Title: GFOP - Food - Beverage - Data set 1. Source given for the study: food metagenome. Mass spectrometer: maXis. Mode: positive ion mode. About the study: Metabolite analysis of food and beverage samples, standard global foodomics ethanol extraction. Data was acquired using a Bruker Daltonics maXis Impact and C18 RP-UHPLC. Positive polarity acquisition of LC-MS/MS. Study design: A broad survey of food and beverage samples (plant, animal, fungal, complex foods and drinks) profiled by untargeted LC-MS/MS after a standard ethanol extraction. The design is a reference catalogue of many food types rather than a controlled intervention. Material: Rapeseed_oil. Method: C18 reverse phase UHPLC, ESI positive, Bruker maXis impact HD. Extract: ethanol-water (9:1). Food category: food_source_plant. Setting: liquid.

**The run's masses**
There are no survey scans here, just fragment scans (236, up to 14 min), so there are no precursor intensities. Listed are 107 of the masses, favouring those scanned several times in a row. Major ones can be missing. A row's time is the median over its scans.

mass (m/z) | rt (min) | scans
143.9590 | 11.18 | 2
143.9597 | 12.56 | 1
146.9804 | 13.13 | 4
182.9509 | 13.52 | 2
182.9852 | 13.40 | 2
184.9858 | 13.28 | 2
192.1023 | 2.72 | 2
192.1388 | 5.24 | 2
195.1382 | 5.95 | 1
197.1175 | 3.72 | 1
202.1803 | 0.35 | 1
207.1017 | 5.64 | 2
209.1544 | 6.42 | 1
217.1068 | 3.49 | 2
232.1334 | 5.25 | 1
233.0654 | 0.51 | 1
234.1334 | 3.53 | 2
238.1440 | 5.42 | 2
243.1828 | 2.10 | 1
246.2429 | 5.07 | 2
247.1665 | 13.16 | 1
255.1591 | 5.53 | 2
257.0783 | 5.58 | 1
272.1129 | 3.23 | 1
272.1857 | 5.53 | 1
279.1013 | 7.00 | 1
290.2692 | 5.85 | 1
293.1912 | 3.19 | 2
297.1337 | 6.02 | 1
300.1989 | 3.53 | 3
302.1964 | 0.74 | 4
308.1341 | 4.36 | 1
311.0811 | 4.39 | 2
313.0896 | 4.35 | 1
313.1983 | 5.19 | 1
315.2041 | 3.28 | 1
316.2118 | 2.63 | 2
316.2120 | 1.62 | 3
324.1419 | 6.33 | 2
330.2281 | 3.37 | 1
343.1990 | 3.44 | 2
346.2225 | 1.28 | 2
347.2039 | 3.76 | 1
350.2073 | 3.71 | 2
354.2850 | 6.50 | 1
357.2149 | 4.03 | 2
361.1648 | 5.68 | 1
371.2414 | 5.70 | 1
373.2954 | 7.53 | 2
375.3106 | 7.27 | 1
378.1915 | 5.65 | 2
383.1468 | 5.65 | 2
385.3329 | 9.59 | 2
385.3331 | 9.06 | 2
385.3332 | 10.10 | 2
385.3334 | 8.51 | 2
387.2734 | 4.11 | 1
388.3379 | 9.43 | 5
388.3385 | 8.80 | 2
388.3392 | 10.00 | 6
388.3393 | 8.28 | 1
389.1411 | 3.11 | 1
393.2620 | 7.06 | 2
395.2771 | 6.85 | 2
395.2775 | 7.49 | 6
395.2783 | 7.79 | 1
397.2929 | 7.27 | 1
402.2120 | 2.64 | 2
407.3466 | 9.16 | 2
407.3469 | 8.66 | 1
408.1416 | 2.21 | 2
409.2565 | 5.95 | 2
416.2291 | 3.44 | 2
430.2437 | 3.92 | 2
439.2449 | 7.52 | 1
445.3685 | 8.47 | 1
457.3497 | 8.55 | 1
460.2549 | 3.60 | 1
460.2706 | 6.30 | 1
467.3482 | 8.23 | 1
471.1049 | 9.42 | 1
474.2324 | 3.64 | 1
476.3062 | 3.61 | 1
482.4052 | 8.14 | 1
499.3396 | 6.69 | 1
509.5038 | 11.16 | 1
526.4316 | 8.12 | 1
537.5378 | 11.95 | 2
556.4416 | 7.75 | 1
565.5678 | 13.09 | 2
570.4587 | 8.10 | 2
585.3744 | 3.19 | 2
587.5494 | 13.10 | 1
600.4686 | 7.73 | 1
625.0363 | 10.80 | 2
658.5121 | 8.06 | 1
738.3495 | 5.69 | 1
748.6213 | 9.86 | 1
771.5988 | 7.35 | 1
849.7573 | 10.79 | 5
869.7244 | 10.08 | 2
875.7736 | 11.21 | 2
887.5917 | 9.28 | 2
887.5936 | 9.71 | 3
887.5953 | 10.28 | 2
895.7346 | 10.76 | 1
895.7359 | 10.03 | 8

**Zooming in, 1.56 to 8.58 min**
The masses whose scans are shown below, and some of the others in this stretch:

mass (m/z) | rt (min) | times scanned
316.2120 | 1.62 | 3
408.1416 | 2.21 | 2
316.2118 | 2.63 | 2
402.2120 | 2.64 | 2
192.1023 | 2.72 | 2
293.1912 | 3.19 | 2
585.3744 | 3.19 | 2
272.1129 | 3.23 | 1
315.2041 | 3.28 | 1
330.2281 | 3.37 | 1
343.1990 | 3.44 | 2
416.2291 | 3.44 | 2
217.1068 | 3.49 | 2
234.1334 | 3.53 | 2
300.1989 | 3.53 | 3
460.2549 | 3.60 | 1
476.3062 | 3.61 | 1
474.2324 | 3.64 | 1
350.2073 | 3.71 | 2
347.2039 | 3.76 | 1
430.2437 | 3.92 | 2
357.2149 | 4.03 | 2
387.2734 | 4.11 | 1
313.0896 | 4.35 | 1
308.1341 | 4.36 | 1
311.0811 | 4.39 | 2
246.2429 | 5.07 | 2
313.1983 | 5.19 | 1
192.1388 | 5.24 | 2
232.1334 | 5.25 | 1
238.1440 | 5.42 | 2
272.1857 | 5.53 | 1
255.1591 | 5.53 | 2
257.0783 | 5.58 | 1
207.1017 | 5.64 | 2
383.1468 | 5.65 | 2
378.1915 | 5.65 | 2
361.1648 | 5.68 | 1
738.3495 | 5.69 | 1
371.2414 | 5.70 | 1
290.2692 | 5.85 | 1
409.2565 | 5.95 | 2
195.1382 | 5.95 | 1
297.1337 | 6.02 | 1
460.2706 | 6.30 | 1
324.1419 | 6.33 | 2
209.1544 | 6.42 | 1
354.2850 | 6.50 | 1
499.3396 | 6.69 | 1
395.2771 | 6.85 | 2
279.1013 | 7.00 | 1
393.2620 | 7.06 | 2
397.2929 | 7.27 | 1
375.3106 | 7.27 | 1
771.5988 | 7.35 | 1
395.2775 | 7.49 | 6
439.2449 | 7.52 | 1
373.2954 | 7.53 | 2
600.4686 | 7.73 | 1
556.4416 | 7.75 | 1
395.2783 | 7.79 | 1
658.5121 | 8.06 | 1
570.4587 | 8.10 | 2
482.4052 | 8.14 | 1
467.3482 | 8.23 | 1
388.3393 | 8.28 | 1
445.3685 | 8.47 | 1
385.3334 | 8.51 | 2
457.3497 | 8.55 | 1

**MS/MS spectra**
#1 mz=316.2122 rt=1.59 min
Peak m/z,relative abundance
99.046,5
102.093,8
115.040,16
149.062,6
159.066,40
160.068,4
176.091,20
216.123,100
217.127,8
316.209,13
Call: [M+H]+ of C16H29NO5; best candidate, uncertain: COC(=O)CCC(=O)OCCN1C(C)(C)CC(O)CC1(C)C. Confidence 0.57.
Peaks: m/z 159.066 C7H11O4+ | m/z 176.091 C7H14NO4+ | m/z 216.123 C10H18NO4+ | m/z 316.209 C16H30NO5+ precursor
Possible structures for C16H29NO5 [M+H]+ (probability): 57% COC(=O)CCC(=O)OCCN1C(C)(C)CC(O)CC1(C)C | 6% C=C(CC(=O)OC)OOCCN1C(C)(C)CC(O)CC1(C)C | 3% COC(=O)CCC(=O)OCCN1C(C)(C)CCC(O)C1(C)C | 34% something else

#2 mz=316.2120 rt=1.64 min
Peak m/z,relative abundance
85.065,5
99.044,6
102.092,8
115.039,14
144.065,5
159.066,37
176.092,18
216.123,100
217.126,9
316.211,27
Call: [M+H]+ of C16H29NO5; best candidate, uncertain: COC(=O)CCC(=O)OCCN1C(C)(C)CC(O)CC1(C)C. Confidence 0.57.
Peaks: m/z 85.065 C5H9O+ | m/z 99.044 C5H7O2+ | m/z 102.092 C5H12NO+ | m/z 115.039 C5H7O3+ | m/z 144.065 C6H10NO3+ | m/z 176.092 C7H14NO4+ | m/z 216.123 C10H18NO4+ | m/z 316.211 C16H30NO5+ precursor
Possible structures for C16H29NO5 [M+H]+ (probability): 57% COC(=O)CCC(=O)OCCN1C(C)(C)CC(O)CC1(C)C | 6% C=C(CC(=O)OC)OOCCN1C(C)(C)CC(O)CC1(C)C | 3% COC(=O)CCC(=O)OCCN1C(C)(C)CCC(O)C1(C)C | 34% something else

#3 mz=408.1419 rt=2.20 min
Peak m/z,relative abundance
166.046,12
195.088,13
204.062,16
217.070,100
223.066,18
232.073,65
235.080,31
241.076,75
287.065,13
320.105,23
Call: Ranked ion formulas (unconfirmed): C19H26N3O3S2+, score 0.14. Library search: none.

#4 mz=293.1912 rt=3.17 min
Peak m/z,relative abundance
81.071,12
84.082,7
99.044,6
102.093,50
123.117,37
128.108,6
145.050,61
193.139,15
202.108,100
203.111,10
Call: By mass alone: 128.108 C7H14NO+, 123.117 C9H15+. No confident formula. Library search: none.

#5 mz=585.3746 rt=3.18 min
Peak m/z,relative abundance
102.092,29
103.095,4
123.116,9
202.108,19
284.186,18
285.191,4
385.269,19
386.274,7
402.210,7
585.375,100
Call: C30H53N2O9+; most likely C30H52N2O9 as [M+H]+. No structure assigned. Confidence 0.71.
Peaks: m/z 102.092 C5H12NO+ | m/z 123.116 C9H15+ | m/z 202.108 C9H16NO4+ | m/z 284.186 C15H26NO4+ | m/z 385.269 C20H37N2O5+ | m/z 402.210 C19H32NO8+ | m/z 585.375 C30H53N2O9+ precursor

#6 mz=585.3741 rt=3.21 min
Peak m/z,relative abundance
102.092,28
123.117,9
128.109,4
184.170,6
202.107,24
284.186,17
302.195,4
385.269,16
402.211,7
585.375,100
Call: C30H53N2O9+; most likely C30H52N2O9 as [M+H]+. No structure assigned. Confidence 0.71.
Peaks: m/z 102.092 C5H12NO+ | m/z 123.117 C9H15+ | m/z 184.170 C11H22NO+ | m/z 202.107 C9H16NO4+ | m/z 284.186 C15H26NO4+ | m/z 302.195 C15H28NO5+ | m/z 385.269 C20H37N2O5+ | m/z 402.211 C19H32NO8+ | m/z 585.375 C30H53N2O9+ precursor

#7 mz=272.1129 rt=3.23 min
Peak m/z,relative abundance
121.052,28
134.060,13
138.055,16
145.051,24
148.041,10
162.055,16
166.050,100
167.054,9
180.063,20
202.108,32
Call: C12H18NO6+; most likely C12H17NO6 as [M+H]+. No structure assigned. Confidence 0.80.
Peaks: m/z 121.052 C7H7NO+• | m/z 134.060 C8H8NO+ | m/z 138.055 C7H8NO2+ | m/z 162.055 C9H8NO2+ | m/z 166.050 C8H8NO3+ | m/z 202.108 C9H16NO4+

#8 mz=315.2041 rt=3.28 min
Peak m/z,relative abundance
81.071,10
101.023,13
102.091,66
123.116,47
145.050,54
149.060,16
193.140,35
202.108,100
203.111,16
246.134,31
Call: By mass alone: 101.023 C4H5O3+, 81.071 C6H9+. No confident formula. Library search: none.

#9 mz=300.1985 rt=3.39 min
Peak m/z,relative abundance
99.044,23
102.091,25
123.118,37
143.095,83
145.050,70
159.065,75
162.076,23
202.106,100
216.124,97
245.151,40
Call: By mass alone: 123.118 C9H15+, 99.044 C5H7O2+. No confident formula. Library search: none.

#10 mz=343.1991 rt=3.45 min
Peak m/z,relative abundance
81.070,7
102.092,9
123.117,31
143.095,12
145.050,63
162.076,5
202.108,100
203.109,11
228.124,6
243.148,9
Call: By mass alone: 123.117 C9H15+, 102.092 C5H12NO+, 81.070 C6H9+. No confident formula. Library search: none.

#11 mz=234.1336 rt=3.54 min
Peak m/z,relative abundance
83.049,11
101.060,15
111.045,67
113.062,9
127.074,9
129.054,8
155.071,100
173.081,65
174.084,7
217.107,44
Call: The ion is C10H20NO5+. Confidence 1.00.
Peaks: m/z 83.049 C5H7O+ | m/z 101.060 C5H9O2+ | m/z 111.045 C6H7O2+ | m/z 129.054 C6H9O3+ | m/z 173.081 C8H13O4+ | m/z 217.107 C10H17O5+

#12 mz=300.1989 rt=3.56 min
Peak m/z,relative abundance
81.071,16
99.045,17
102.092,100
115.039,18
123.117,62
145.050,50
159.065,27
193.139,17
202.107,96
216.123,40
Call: Likely magnesium adduct ion: MgC12H31NO4Na+. Confidence 0.56.

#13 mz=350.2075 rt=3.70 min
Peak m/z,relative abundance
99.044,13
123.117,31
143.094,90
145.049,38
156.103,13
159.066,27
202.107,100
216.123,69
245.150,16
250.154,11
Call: [M+H]+ of C18H27N3O4; a weak lead is Ile-Ala-Phe, CCC(C)C(N)C(=O)NC(C)C(=O)NC(Cc1ccccc1)C(=O)O or something close to it. Confidence 0.68. Likely class: Polypeptides. This scan alone may not settle the call.
Peaks: m/z 99.044 C5H7O2+ | m/z 123.117 C9H15+ | m/z 145.049 C6H9O4+ | m/z 202.107 C9H16NO4+ | m/z 216.123 C10H18NO4+ | m/z 245.150 C11H21N2O4+ | m/z 250.154 C13H20N3O2+

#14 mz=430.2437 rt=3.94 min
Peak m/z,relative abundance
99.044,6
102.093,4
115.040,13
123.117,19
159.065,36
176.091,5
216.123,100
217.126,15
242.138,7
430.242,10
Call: Likely COC(=O)CCC(=O)OCCN1C(C)(C)CC(OC(=O)CCC(=O)OC)CC1(C)C (C21H35NO8, [M+H]+). Confidence 0.78. Likely class: Carboxylic acids and derivatives.
Peaks: m/z 99.044 C5H7O2+ | m/z 115.040 C5H7O3+ (*C(=O)CCC(=O)OC) | m/z 123.117 C9H15+ | m/z 159.065 C7H11O4+ (*CCOC(=O)CCC(=O)OC) | m/z 176.091 C7H14NO4+ | m/z 216.123 C10H18NO4+ | m/z 242.138 C12H20NO4+ | m/z 430.242 C21H36NO8+ precursor
Possible structures for C21H35NO8 [M+H]+ (probability): 78% COC(=O)CCC(=O)OCCN1C(C)(C)CC(OC(=O)CCC(=O)OC)CC1(C)C | 22% something else

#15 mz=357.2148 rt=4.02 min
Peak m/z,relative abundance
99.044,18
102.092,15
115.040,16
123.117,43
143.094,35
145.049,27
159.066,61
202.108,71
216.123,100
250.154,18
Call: Likely magnesium adduct ion: MgC17H34N2O2Cl+. Confidence 0.51.

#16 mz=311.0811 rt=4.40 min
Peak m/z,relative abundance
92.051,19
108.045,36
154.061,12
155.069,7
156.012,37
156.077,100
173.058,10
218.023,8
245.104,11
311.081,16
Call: Likely Sulfadimethoxine, COc1cc(NS(=O)(=O)c2ccc(N)cc2)nc(OC)n1 (C12H14N4O4S, [M+H]+). Confidence 0.79. Likely class: Benzene and substituted derivatives.
Peaks: m/z 108.045 C6H6NO+ | m/z 154.061 C6H8N3O2+ (*Nc1cc(OC)nc(OC)n1) | m/z 156.012 C6H6NO2S+ (*S(=O)(=O)c1ccc(N)cc1) | m/z 156.077 C6H10N3O2+ (*Nc1cc(OC)nc(OC)n1) | m/z 218.023 C6H8N3O4S+ (*S(=O)(=O)Nc1cc(OC)nc(OC)n1) | m/z 245.104 C12H13N4O2+ | m/z 311.081 C12H15N4O4S+ precursor
Possible structures for C12H14N4O4S [M+H]+ (probability): 79% Sulfadimethoxine, COc1cc(NS(=O)(=O)c2ccc(N)cc2)nc(OC)n1 | 9% sulphamoprine, COc1cc(OC)nc(NS(=O)(=O)c2ccc(N)cc2)n1 | 5% Sulfadoxine, COc1ncnc(NS(=O)(=O)c2ccc(N)cc2)c1OC | 7% something else

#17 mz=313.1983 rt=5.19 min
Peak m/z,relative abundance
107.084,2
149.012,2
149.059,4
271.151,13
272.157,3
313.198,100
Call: Ion formula probably C15H30NaO5+. Confidence 0.52.
Peaks: m/z 271.151 C12H24NaO5+ | m/z 313.198 C15H30NaO5+ precursor

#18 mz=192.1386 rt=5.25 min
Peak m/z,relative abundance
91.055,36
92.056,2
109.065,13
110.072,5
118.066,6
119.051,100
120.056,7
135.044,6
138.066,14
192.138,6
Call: The ion is C12H18NO+. This scan alone may not settle the call.

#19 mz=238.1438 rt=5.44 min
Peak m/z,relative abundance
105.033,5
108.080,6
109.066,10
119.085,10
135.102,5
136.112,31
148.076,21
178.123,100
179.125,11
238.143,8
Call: C13H20NO3+; most likely C13H19NO3 as [M+H]+. No structure assigned. Confidence 0.88.
Peaks: m/z 105.033 C7H5O+ | m/z 108.080 C7H10N+ | m/z 119.085 C9H11+ | m/z 135.102 C6H15O3+ | m/z 136.112 C9H14N+ | m/z 148.076 C9H10NO+ | m/z 178.123 C11H16NO+ | m/z 238.143 C13H20NO3+ precursor

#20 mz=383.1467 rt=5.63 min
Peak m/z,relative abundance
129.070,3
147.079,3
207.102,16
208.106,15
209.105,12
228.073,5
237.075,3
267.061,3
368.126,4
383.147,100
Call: C20H24NaO6+; most likely C20H24O6 as [M+Na]+. No structure assigned. Another ion of the same compound would help confirm this. Confidence 0.71.
Peaks: m/z 129.070 C10H9+ | m/z 147.079 C8H12NaO+ | m/z 207.102 C12H15O3+ | m/z 237.075 C12H13O5+ | m/z 267.061 C14H12NaO4+ | m/z 383.147 C20H24NaO6+ precursor

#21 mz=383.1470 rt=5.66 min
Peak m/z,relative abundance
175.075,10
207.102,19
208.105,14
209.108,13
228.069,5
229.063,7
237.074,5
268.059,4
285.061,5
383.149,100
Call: The ion is C20H24NaO6+. Another ion of the same compound would help confirm this.

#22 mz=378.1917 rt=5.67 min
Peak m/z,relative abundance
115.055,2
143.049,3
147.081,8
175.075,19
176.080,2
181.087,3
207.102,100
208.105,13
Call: Elutes with scan 20, and together they fit one molecule, C20H24O6, as [M+Na]+ there and [M+NH4]+ here. That would make the ion C20H28NO6+.
Peaks: m/z 147.081 C10H11O+ | m/z 175.075 C11H11O2+ | m/z 207.102 C12H15O3+
Possible structures for C20H24O6 [M+NH4]+ (probability): 18% COc1cc(C2CC(C)c3cc(OC)c(O)c(OC)c32)cc(OC)c1O | 9% COc1cc(C=CC(C)c2cc(OC)c(O)c(OC)c2)cc(OC)c1O | 3% COc1cc(C2CCCc3cc(OC)c(O)c(OC)c32)cc(OC)c1O (in silico) | 70% something else

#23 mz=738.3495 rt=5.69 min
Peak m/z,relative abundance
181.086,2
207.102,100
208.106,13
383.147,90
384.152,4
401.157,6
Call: Elutes with scan 20, and together they fit one molecule, C20H24O6, as [M+Na]+ there and [2M+NH4]+ here. That would make the ion C40H52NO12+.
Peaks: m/z 207.102 C12H15O3+ | m/z 383.147 C22H23O6+ | m/z 401.157 C22H25O7+

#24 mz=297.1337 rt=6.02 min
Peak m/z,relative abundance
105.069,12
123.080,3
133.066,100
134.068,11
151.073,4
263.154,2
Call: C15H21O6+; most likely C15H20O6 as [M+H]+. No structure assigned. Confidence 0.92.
Peaks: m/z 105.069 C8H9+ | m/z 133.066 C9H9O+

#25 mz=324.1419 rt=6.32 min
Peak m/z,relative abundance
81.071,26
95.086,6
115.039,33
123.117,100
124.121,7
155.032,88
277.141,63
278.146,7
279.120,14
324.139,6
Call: C14H23NNaO6+; most likely C14H23NO6 as [M+Na]+. No structure assigned. Confidence 0.97. Likely class: Fatty Acyls.
Peaks: m/z 95.086 C7H11+ | m/z 115.039 C5H7O3+ | m/z 123.117 C9H15+ | m/z 155.032 C5H8NaO4+ | m/z 279.120 C13H20NaO5+ | m/z 324.139 C14H23NNaO6+ precursor

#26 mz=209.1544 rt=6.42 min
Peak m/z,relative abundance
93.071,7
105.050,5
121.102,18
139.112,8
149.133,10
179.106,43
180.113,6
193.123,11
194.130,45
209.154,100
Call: The ion is C13H21O2+. Confidence 0.91.
Peaks: m/z 93.071 C7H9+ | m/z 139.112 C9H15O+ | m/z 149.133 C11H17+ | m/z 179.106 C11H15O2+ | m/z 193.123 C12H17O2+ | m/z 194.130 C12H18O2+• | m/z 209.154 C13H21O2+ precursor
Possible structures for C13H20O2 [M+H]+ (probability): 6% 2,6-ditert-butylpyran-4-one, CC(C)(C)c1cc(=O)cc(C(C)(C)C)o1 | 4% CC(=O)C=CC12OC1(C)CCCC2(C)C | 90% something else

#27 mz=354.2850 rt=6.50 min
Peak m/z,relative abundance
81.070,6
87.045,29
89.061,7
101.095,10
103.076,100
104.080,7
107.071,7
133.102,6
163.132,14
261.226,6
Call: Ion formula probably C17H40NO6+. The call may need more than this one scan. Confidence 0.51.
Peaks: m/z 81.070 C6H9+ | m/z 89.061 C4H9O2+ | m/z 101.095 C6H13O+ | m/z 103.076 C5H11O2+ | m/z 107.071 C4H11O3+

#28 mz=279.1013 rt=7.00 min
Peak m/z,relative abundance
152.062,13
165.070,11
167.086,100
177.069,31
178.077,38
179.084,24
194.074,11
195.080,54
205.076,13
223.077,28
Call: The ion is C18H15O3+. Confidence 1.00.
Peaks: m/z 152.062 C12H8+• | m/z 165.070 C13H9+ | m/z 167.086 C13H11+ | m/z 177.069 C14H9+ | m/z 178.077 C14H10+• | m/z 195.080 C14H11O+ | m/z 223.077 C15H11O2+
Possible structures for C18H14O3 [M+H]+ (probability): 29% 2-ethoxy-3-phenylnaphthalene-1,4-dione, CCOC1=C(c2ccccc2)C(=O)c2ccccc2C1=O | 71% something else

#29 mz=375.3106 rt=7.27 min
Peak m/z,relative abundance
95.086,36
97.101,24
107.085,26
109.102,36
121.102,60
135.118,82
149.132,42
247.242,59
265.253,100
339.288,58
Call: Probably MG 18:0;O, C21H42O5, as [M+H]+. Confidence 0.86.
Peaks: m/z 95.086 C7H11+ | m/z 97.101 C7H13+ | m/z 107.085 C8H11+ | m/z 109.102 C8H13+ | m/z 121.102 C9H13+ | m/z 149.132 C11H17+ | m/z 247.242 C18H31+ | m/z 265.253 C18H33O+ | m/z 339.288 C21H39O3+

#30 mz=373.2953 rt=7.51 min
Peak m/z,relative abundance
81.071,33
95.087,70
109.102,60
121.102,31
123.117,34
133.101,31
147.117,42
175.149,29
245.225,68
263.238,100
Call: Tentatively the lipid MG 18:1;O (C21H40O5, [M+H]+). Confidence 0.67.
Peaks: m/z 81.071 C6H9+ | m/z 95.087 C7H11+ | m/z 109.102 C8H13+ | m/z 121.102 C9H13+ | m/z 123.117 C9H15+ | m/z 133.101 C10H13+ | m/z 147.117 C11H15+ | m/z 175.149 C13H19+ | m/z 245.225 C18H29+ | m/z 263.238 C18H31O+

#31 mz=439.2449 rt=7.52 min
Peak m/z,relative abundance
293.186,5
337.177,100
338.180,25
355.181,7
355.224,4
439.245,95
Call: C25H36NaO5+; most likely C25H36O5 as [M+Na]+. No structure assigned. Confidence 0.95.
Peaks: m/z 293.186 C19H26NaO+ | m/z 337.177 C20H26NaO3+ | m/z 439.245 C25H36NaO5+ precursor

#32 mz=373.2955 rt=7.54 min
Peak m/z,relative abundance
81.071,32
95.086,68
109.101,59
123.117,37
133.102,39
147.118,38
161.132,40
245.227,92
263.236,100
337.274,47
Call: Tentatively the lipid MG 18:1;O (C21H40O5, [M+H]+). Confidence 0.67.
Peaks: m/z 95.086 C7H11+ | m/z 109.101 C8H13+ | m/z 123.117 C9H15+ | m/z 133.102 C10H13+ | m/z 161.132 C12H17+ | m/z 245.227 C18H29+ | m/z 263.236 C18H31O+ | m/z 337.274 C21H37O3+

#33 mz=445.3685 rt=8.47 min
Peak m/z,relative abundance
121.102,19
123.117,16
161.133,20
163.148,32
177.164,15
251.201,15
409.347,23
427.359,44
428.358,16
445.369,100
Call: Level 4: C29H49O3+.
Peaks: m/z 121.102 C9H13+ | m/z 123.117 C9H15+ | m/z 161.133 C12H17+ | m/z 163.148 C12H19+ | m/z 177.164 C13H21+ | m/z 251.201 C16H27O2+ | m/z 409.347 C29H45O+ | m/z 427.359 C29H47O2+ | m/z 445.369 C29H49O3+ precursor

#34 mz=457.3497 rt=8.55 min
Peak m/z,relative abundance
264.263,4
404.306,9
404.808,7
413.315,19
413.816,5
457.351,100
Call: The ion is C24H50NaO6+. Another ion of the same compound would help confirm this.

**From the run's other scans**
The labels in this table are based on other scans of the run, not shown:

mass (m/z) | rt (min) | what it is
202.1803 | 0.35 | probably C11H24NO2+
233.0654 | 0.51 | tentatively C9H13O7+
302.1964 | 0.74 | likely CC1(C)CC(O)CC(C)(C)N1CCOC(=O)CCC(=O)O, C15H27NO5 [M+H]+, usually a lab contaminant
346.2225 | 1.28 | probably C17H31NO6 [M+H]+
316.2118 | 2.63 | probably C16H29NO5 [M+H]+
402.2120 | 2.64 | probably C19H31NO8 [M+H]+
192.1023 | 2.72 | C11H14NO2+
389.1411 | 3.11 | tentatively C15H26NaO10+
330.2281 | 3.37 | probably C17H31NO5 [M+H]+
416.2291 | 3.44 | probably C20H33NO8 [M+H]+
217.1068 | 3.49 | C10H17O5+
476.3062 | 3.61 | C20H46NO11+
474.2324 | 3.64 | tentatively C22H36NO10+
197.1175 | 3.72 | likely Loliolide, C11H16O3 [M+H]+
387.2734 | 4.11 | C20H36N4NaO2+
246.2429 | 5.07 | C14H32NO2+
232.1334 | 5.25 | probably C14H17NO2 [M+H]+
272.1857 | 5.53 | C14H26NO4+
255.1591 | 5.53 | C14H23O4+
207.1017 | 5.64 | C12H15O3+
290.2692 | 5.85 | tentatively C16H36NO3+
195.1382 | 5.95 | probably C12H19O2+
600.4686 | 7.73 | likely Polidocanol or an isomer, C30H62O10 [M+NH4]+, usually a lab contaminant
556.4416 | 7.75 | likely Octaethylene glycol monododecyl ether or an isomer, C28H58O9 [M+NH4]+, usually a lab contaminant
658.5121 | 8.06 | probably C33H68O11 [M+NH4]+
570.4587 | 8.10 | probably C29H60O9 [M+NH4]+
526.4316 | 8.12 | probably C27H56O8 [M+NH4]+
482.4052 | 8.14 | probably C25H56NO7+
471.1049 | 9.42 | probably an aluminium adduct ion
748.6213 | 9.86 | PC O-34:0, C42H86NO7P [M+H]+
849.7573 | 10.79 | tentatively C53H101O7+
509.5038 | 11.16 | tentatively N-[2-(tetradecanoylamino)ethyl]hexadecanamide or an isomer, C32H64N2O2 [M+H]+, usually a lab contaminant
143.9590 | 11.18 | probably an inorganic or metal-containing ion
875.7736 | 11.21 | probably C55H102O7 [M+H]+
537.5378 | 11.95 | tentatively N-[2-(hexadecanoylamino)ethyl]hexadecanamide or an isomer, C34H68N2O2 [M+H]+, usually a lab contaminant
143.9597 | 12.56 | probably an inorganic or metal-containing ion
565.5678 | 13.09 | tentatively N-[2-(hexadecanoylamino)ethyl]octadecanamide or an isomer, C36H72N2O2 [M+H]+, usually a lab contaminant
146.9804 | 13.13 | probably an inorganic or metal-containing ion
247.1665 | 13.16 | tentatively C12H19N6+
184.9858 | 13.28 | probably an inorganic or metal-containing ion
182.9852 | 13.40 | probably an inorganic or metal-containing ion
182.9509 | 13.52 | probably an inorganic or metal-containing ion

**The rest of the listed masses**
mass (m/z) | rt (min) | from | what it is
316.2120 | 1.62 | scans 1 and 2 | tentatively COC(=O)CCC(=O)OCCN1C(C)(C)CC(O)CC1(C)C, C16H29NO5 [M+H]+, usually a lab contaminant
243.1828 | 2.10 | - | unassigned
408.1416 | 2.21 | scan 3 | unassigned
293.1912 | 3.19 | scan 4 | unassigned
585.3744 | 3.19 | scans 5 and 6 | probably C30H52N2O9 [M+H]+
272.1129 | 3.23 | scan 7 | probably C12H17NO6 [M+H]+
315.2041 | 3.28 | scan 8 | unassigned
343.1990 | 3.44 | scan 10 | unassigned
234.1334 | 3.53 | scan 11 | C10H20NO5+
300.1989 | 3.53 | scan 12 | probably a magnesium adduct ion
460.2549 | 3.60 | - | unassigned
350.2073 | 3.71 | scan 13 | tentatively Ile-Ala-Phe or an isomer, C18H27N3O4 [M+H]+
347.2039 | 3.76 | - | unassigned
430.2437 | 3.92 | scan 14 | likely COC(=O)CCC(=O)OCCN1C(C)(C)CC(OC(=O)CCC(=O)OC)CC1(C)C, C21H35NO8 [M+H]+, usually a lab contaminant
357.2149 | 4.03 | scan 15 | probably a magnesium adduct ion
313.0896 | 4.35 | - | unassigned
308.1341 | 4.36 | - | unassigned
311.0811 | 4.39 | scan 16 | likely Sulfadimethoxine, C12H14N4O4S [M+H]+, often an added standard
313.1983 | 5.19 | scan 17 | tentatively C15H30NaO5+
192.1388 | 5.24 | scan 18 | probably C12H18NO+
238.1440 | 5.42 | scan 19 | probably C13H19NO3 [M+H]+
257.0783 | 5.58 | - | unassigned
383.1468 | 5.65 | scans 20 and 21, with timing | probably [M+Na]+ of the molecule that gives 378.1915 (C20H24O6)
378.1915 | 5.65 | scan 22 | probably C20H24O6 [M+NH4]+
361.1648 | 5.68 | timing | probably [M+H]+ of the molecule that gives 378.1915 (C20H24O6)
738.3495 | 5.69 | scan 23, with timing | probably [2M+NH4]+ of the molecule that gives 378.1915 (C20H24O6)
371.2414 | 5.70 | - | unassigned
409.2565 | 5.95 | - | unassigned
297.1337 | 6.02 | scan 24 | probably C15H20O6 [M+H]+
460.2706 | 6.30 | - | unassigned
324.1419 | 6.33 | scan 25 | probably C14H23NO6 [M+Na]+
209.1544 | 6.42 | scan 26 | C13H21O2+
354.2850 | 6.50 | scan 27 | tentatively C17H40NO6+
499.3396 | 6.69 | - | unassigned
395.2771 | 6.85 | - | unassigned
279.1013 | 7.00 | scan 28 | C18H15O3+
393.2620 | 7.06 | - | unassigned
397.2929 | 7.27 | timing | probably [M+Na]+ of the molecule that gives 375.3106 (likely MG 18:0;O)
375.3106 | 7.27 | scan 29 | likely MG 18:0;O, C21H42O5 [M+H]+
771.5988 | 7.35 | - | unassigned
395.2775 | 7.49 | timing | probably [M+Na]+ of the molecule that gives 373.2954 (tentatively MG 18:1;O)
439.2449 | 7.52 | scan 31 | probably C25H36O5 [M+Na]+
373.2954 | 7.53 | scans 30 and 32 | tentatively MG 18:1;O, C21H40O5 [M+H]+
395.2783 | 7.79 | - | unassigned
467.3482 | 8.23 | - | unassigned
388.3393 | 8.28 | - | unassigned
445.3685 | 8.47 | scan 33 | C29H49O3+
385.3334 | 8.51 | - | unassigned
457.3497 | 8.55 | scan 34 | probably C24H50NaO6+
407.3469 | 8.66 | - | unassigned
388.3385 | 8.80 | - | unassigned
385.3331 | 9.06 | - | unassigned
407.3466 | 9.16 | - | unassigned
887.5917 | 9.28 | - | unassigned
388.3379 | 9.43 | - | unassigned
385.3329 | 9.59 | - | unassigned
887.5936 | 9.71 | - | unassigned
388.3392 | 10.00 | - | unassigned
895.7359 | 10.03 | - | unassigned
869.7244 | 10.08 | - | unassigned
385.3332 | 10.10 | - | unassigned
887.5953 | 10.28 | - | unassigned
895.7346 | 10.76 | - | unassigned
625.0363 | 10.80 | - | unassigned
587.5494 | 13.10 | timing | probably [M+Na]+ of the molecule that gives 565.5678 (tentatively N-[2-(hexadecanoylamino)ethyl]octadecanamide or an isomer), usually a lab contaminant

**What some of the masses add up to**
- At 5.65 min, 4 masses probably come from one molecule, C20H24O6: 378.1915 [M+NH4]+, 361.1648 [M+H]+, 383.1468 [M+Na]+ and 738.3495 [2M+NH4]+.
- At 7.27 min, 2 masses probably come from one molecule, likely MG 18:0;O (C21H42O5): 375.3106 [M+H]+ and 397.2929 [M+Na]+.
- At 7.53 min, 2 masses probably come from one molecule, tentatively MG 18:1;O (C21H40O5): 373.2954 [M+H]+ and 395.2775 [M+Na]+.
- At 13.09 min, 2 masses probably come from one molecule, tentatively N-[2-(hexadecanoylamino)ethyl]octadecanamide or an isomer (C36H72N2O2), usually a lab contaminant: 565.5678 [M+H]+ and 587.5494 [M+Na]+.